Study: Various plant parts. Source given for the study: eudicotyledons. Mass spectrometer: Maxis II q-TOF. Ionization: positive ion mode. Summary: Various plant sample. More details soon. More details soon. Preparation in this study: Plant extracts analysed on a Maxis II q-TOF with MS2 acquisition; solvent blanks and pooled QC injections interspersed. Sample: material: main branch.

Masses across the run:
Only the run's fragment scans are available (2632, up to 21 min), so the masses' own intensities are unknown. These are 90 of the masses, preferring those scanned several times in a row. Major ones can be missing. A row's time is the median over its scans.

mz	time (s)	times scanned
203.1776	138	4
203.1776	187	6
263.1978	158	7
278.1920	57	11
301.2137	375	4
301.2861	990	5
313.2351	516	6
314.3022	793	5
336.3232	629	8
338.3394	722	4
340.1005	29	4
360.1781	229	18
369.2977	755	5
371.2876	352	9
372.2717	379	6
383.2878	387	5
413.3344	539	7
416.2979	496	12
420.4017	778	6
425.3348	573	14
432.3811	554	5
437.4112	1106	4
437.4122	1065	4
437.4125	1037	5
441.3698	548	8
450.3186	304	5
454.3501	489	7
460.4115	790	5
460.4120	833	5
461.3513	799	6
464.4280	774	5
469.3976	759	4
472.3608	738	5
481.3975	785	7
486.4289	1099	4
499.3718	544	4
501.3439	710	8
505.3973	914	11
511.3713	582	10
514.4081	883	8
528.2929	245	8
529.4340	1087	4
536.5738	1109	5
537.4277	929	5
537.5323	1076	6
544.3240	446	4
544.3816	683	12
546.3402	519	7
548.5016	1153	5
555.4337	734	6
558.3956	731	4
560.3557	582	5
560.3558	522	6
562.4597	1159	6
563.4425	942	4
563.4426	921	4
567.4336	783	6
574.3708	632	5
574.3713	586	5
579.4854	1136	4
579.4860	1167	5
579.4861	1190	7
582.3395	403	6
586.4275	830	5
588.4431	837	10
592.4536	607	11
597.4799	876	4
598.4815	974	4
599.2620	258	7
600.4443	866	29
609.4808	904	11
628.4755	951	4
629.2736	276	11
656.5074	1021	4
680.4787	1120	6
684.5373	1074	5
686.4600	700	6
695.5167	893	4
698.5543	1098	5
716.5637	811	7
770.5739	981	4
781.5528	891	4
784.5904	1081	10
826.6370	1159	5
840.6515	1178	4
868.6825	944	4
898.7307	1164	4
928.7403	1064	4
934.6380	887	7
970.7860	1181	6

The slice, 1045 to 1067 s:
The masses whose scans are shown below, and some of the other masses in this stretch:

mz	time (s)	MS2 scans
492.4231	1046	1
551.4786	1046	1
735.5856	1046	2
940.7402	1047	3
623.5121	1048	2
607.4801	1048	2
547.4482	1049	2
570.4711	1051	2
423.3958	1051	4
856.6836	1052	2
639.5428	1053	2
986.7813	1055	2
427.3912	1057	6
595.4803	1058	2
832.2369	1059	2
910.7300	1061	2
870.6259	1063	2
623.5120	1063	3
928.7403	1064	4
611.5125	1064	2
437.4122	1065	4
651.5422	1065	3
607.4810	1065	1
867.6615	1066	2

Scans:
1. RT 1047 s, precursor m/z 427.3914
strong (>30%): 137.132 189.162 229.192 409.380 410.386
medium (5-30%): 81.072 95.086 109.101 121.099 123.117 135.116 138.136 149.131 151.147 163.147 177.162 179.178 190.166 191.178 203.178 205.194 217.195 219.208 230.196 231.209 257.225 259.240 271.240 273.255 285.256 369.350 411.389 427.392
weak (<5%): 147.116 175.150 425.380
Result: Ion C30H51O+, likely [M+H]+ of C30H50O; structure open. Estimated probability 0.89. Class: Prenol lipids.
Assigned peaks: 95.086 C7H11+; 109.101 C8H13+; 121.099 C9H13+; 123.117 C9H15+; 135.116 C10H15+; 137.132 C10H17+; 147.116 C11H15+; 149.131 C11H17+; 151.147 C11H19+; 163.147 C12H19+; 177.162 C13H21+; 179.178 C13H23+; 189.162 C14H21+; 191.178 C14H23+; 203.178 C15H23+; 205.194 C15H25+; 217.195 C16H25+; 219.208 C16H27+; 229.192 C17H25+; 231.209 C17H27+; 257.225 C19H29+; 259.240 C19H31+; 271.240 C20H31+; 273.255 C20H33+; 285.256 C21H33+; 369.350 C27H45+; 409.380 C30H49+; 427.392 C30H51O+ precursor

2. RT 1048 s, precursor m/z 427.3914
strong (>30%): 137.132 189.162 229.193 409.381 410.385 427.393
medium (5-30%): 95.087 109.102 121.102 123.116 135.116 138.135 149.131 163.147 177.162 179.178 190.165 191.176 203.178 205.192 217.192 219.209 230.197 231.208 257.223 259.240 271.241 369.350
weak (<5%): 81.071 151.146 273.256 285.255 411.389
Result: Ion C30H51O+, likely [M+H]+ of C30H50O; structure open. Estimated probability 0.89. Class: Prenol lipids.
Assigned peaks: 81.071 C6H9+; 95.087 C7H11+; 109.102 C8H13+; 121.102 C9H13+; 123.116 C9H15+; 135.116 C10H15+; 137.132 C10H17+; 149.131 C11H17+; 151.146 C11H19+; 163.147 C12H19+; 177.162 C13H21+; 179.178 C13H23+; 189.162 C14H21+; 203.178 C15H23+; 217.192 C16H25+; 219.209 C16H27+; 229.193 C17H25+; 231.208 C17H27+; 257.223 C19H29+; 259.240 C19H31+; 271.241 C20H31+; 273.256 C20H33+; 285.255 C21H33+; 369.350 C27H45+; 409.381 C30H49+; 427.393 C30H51O+ precursor

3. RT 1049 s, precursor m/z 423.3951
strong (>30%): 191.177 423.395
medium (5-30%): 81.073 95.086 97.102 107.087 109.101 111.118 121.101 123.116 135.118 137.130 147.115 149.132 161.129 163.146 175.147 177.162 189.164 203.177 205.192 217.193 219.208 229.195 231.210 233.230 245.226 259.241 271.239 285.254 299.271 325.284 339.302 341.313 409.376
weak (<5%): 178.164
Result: Best ion formula, uncertain: C31H51+. This scan alone may not settle the call. Estimated probability 0.79.
Assigned peaks: 95.086 C7H11+; 97.102 C7H13+; 107.087 C8H11+; 109.101 C8H13+; 111.118 C8H15+; 121.101 C9H13+; 123.116 C9H15+; 135.118 C10H15+; 137.130 C10H17+; 147.115 C11H15+; 149.132 C11H17+; 163.146 C12H19+; 175.147 C13H19+; 177.162 C13H21+; 189.164 C14H21+; 191.177 C14H23+; 217.193 C16H25+; 219.208 C16H27+; 229.195 C17H25+; 231.210 C17H27+; 245.226 C18H29+; 259.241 C19H31+; 271.239 C20H31+; 285.254 C21H33+; 299.271 C22H35+; 339.302 C25H39+; 423.395 C31H51+ precursor

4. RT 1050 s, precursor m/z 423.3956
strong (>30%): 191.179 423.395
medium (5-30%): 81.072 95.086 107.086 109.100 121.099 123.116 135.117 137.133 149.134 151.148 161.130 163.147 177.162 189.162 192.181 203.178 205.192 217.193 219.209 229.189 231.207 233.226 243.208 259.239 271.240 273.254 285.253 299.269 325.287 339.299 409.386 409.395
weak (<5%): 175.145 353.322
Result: Best ion formula, uncertain: C31H51+. Estimated probability 0.80.
Assigned peaks: 95.086 C7H11+; 107.086 C8H11+; 109.100 C8H13+; 123.116 C9H15+; 135.117 C10H15+; 137.133 C10H17+; 149.134 C11H17+; 151.148 C11H19+; 163.147 C12H19+; 177.162 C13H21+; 189.162 C14H21+; 191.179 C14H23+; 203.178 C15H23+; 217.193 C16H25+; 219.209 C16H27+; 233.226 C17H29+; 243.208 C18H27+; 259.239 C19H31+; 271.240 C20H31+; 273.254 C20H33+; 299.269 C22H35+; 325.287 C24H37+; 353.322 C26H41+; 409.386 C30H49+; 423.395 C31H51+ precursor

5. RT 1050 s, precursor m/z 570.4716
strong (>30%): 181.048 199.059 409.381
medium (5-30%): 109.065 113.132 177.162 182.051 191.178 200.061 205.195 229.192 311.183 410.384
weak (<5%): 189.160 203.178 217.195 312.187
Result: Best ion formula, uncertain: C33H64NO6+. Estimated probability 0.51.
Assigned peaks: 109.065 C7H9O+; 113.132 C8H17+; 177.162 C13H21+; 181.048 C9H9O4+; 191.178 C14H23+; 199.059 C9H11O5+; 203.178 C15H23+; 205.195 C15H25+; 217.195 C16H25+; 229.192 C17H25+; 311.183 C17H27O5+; 409.381 C30H49+

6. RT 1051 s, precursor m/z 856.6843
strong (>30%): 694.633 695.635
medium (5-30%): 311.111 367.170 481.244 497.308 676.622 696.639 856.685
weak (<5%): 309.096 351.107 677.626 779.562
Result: Ion C49H94NO10+, likely [M+H]+ of C49H93NO10; structure open. Estimated probability 0.78.
Structure candidates for C49H93NO10 [M+H]+, most likely first: 0.06 gracilarioside, CCCCCCCCCCCCCCCCCCCCCCCC(O)C(=O)NC(COC1OC(CO)C(O)C(O)C1O)C(O)C(O)CC=CCCCCC1CC1CCCC; 0.94 other
Assigned peaks: 309.096 C15H17O7+; 311.111 C15H19O7+; 676.622 C43H82NO4+; 694.633 C43H84NO5+; 856.685 C49H94NO10+ precursor

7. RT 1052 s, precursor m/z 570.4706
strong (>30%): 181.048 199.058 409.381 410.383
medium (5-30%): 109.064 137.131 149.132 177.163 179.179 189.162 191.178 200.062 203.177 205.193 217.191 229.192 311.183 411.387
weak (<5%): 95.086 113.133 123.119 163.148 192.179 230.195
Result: Best ion formula, uncertain: C33H64NO6+. Estimated probability 0.51.
Assigned peaks: 95.086 C7H11+; 109.064 C7H9O+; 113.133 C8H17+; 137.131 C10H17+; 149.132 C11H17+; 163.148 C12H19+; 177.163 C13H21+; 179.179 C13H23+; 181.048 C9H9O4+; 189.162 C14H21+; 191.178 C14H23+; 199.058 C9H11O5+; 203.177 C15H23+; 205.193 C15H25+; 229.192 C17H25+; 311.183 C17H27O5+; 409.381 C30H49+

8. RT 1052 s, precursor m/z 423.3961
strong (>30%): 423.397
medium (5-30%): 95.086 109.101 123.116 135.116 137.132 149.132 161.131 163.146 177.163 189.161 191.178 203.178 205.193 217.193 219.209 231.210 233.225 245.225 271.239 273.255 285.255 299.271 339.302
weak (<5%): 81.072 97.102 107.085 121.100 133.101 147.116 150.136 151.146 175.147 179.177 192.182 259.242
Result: Best ion formula, uncertain: C31H51+. This scan alone may not settle the call. Estimated probability 0.79.
Assigned peaks: 95.086 C7H11+; 97.102 C7H13+; 107.085 C8H11+; 109.101 C8H13+; 121.100 C9H13+; 123.116 C9H15+; 133.101 C10H13+; 135.116 C10H15+; 137.132 C10H17+; 147.116 C11H15+; 149.132 C11H17+; 161.131 C12H17+; 163.146 C12H19+; 175.147 C13H19+; 177.163 C13H21+; 179.177 C13H23+; 189.161 C14H21+; 191.178 C14H23+; 203.178 C15H23+; 205.193 C15H25+; 217.193 C16H25+; 219.209 C16H27+; 231.210 C17H27+; 233.225 C17H29+; 245.225 C18H29+; 259.242 C19H31+; 271.239 C20H31+; 273.255 C20H33+; 285.255 C21H33+; 299.271 C22H35+; 339.302 C25H39+; 423.397 C31H51+ precursor

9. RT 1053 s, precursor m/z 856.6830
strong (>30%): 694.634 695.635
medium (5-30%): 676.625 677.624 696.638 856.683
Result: Ion C49H94NO10+, likely [M+H]+ of C49H93NO10; structure open. Estimated probability 0.81.
Structure candidates for C49H93NO10 [M+H]+, most likely first: 0.06 gracilarioside, CCCCCCCCCCCCCCCCCCCCCCCC(O)C(=O)NC(COC1OC(CO)C(O)C(O)C1O)C(O)C(O)CC=CCCCCC1CC1CCCC; 0.94 other
Assigned peaks: 676.625 C43H82NO4+; 677.624 C47H81O2+; 694.634 C43H84NO5+; 856.683 C49H94NO10+ precursor

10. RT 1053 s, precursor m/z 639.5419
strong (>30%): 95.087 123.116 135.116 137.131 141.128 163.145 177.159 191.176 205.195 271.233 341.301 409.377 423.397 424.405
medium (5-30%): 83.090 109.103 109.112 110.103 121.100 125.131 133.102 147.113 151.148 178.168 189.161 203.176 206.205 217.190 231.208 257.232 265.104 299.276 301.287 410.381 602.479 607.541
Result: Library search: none. No formula scored well. By mass alone: 125.131 C9H17+, 95.087 C7H11+.

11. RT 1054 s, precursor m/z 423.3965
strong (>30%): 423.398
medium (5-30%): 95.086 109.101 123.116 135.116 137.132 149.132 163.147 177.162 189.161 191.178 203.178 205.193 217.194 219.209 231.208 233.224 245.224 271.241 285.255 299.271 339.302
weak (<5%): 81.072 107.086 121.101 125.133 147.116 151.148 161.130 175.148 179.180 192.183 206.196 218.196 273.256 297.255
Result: Best ion formula, uncertain: C31H51+. This scan alone may not settle the call. Estimated probability 0.80.
Assigned peaks: 95.086 C7H11+; 107.086 C8H11+; 109.101 C8H13+; 121.101 C9H13+; 123.116 C9H15+; 125.133 C9H17+; 135.116 C10H15+; 137.132 C10H17+; 147.116 C11H15+; 149.132 C11H17+; 151.148 C11H19+; 161.130 C12H17+; 163.147 C12H19+; 175.148 C13H19+; 177.162 C13H21+; 179.180 C13H23+; 189.161 C14H21+; 191.178 C14H23+; 203.178 C15H23+; 205.193 C15H25+; 217.194 C16H25+; 219.209 C16H27+; 231.208 C17H27+; 233.224 C17H29+; 245.224 C18H29+; 271.241 C20H31+; 273.256 C20H33+; 285.255 C21H33+; 297.255 C22H33+; 299.271 C22H35+; 339.302 C25H39+; 423.398 C31H51+ precursor

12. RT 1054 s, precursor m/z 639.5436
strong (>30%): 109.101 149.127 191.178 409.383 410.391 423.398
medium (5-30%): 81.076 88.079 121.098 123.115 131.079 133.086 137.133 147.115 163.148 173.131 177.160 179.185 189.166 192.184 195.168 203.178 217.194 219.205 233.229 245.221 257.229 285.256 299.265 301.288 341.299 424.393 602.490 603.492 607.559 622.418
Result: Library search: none. No formula scored well. By mass alone: 137.133 C10H17+, 131.079 C5H11N2O2+.

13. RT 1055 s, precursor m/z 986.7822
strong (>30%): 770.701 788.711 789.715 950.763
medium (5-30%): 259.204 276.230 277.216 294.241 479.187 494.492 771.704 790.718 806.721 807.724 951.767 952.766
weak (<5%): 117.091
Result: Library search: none. No formula scored well. Neutral losses: 2 H2O to 950.763, C6H12O6 to 806.721.

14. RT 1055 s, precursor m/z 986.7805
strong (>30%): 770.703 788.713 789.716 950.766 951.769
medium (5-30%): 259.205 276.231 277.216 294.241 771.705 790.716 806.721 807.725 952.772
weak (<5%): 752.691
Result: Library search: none. No formula scored well. Neutral losses: 2 H2O to 950.766, C6H12O6 to 806.721.

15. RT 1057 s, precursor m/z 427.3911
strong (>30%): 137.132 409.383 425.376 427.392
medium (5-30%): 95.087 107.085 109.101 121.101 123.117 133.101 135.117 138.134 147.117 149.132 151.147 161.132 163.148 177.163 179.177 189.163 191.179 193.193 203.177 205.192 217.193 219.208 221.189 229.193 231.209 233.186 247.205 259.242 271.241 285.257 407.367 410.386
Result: Ion C30H51O+, likely [M+H]+ of C30H50O; structure open. Estimated probability 0.88. Class: Prenol lipids.
Assigned peaks: 95.087 C7H11+; 107.085 C8H11+; 109.101 C8H13+; 121.101 C9H13+; 123.117 C9H15+; 133.101 C10H13+; 135.117 C10H15+; 137.132 C10H17+; 147.117 C11H15+; 149.132 C11H17+; 151.147 C11H19+; 161.132 C12H17+; 163.148 C12H19+; 177.163 C13H21+; 179.177 C13H23+; 189.163 C14H21+; 191.179 C14H23+; 193.193 C14H25+; 203.177 C15H23+; 217.193 C16H25+; 219.208 C16H27+; 221.189 C15H25O+; 229.193 C17H25+; 231.209 C17H27+; 247.205 C17H27O+; 259.242 C19H31+; 271.241 C20H31+; 285.257 C21H33+; 409.383 C30H49+; 427.392 C30H51O+ precursor

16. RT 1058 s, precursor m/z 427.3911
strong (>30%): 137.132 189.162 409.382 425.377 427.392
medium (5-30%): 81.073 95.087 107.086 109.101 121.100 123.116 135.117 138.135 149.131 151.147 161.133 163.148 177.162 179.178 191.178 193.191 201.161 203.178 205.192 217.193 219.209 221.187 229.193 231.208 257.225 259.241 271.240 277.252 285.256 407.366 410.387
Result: Ion C30H51O+, likely [M+H]+ of C30H50O; structure open. Estimated probability 0.88. Class: Prenol lipids.
Assigned peaks: 95.087 C7H11+; 107.086 C8H11+; 109.101 C8H13+; 121.100 C9H13+; 123.116 C9H15+; 135.117 C10H15+; 137.132 C10H17+; 149.131 C11H17+; 151.147 C11H19+; 161.133 C12H17+; 163.148 C12H19+; 177.162 C13H21+; 179.178 C13H23+; 189.162 C14H21+; 191.178 C14H23+; 201.161 C15H21+; 203.178 C15H23+; 205.192 C15H25+; 217.193 C16H25+; 219.209 C16H27+; 221.187 C15H25O+; 229.193 C17H25+; 231.208 C17H27+; 257.225 C19H29+; 259.241 C19H31+; 271.240 C20H31+; 277.252 C19H33O+; 285.256 C21H33+; 409.382 C30H49+; 427.392 C30H51O+ precursor

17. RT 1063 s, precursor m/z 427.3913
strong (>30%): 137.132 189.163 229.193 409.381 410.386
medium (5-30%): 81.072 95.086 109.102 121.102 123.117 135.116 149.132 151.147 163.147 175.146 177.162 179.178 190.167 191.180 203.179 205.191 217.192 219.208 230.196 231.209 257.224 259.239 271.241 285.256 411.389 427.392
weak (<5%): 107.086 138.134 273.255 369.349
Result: Ion C30H51O+, likely [M+H]+ of C30H50O; structure open. Estimated probability 0.89. Class: Prenol lipids.
Assigned peaks: 95.086 C7H11+; 107.086 C8H11+; 109.102 C8H13+; 121.102 C9H13+; 123.117 C9H15+; 135.116 C10H15+; 137.132 C10H17+; 149.132 C11H17+; 151.147 C11H19+; 163.147 C12H19+; 175.146 C13H19+; 177.162 C13H21+; 179.178 C13H23+; 189.163 C14H21+; 191.180 C14H23+; 203.179 C15H23+; 219.208 C16H27+; 229.193 C17H25+; 231.209 C17H27+; 257.224 C19H29+; 259.239 C19H31+; 271.241 C20H31+; 273.255 C20H33+; 285.256 C21H33+; 369.349 C27H45+; 409.381 C30H49+; 427.392 C30H51O+ precursor

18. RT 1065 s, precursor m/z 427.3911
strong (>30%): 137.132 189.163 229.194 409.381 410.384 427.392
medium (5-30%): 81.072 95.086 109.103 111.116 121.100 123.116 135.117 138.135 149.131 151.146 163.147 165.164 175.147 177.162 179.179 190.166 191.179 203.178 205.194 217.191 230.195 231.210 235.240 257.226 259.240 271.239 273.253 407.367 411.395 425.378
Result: Ion C30H51O+, likely [M+H]+ of C30H50O; structure open. Estimated probability 0.89. Class: Prenol lipids.
Assigned peaks: 95.086 C7H11+; 109.103 C8H13+; 111.116 C8H15+; 121.100 C9H13+; 123.116 C9H15+; 135.117 C10H15+; 137.132 C10H17+; 149.131 C11H17+; 151.146 C11H19+; 163.147 C12H19+; 165.164 C12H21+; 175.147 C13H19+; 177.162 C13H21+; 179.179 C13H23+; 189.163 C14H21+; 191.179 C14H23+; 203.178 C15H23+; 205.194 C15H25+; 229.194 C17H25+; 231.210 C17H27+; 235.240 C17H31+; 257.226 C19H29+; 259.240 C19H31+; 271.239 C20H31+; 409.381 C30H49+; 427.392 C30H51O+ precursor

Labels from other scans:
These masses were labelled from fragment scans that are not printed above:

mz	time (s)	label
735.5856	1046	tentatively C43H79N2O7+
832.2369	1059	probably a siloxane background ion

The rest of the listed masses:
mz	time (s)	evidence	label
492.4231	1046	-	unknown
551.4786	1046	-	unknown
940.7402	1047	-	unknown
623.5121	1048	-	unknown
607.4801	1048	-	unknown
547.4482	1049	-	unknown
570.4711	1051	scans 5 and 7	tentatively C33H64NO6+
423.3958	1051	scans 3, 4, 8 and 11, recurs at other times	tentatively C31H51+ (perhaps background, or a peak's tail)
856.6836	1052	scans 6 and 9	probably C49H93NO10 [M+H]+
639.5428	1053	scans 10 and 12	unknown
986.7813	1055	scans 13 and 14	unknown
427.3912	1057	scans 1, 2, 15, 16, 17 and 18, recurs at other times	probably C30H50O [M+H]+ (perhaps background, or a peak's tail)
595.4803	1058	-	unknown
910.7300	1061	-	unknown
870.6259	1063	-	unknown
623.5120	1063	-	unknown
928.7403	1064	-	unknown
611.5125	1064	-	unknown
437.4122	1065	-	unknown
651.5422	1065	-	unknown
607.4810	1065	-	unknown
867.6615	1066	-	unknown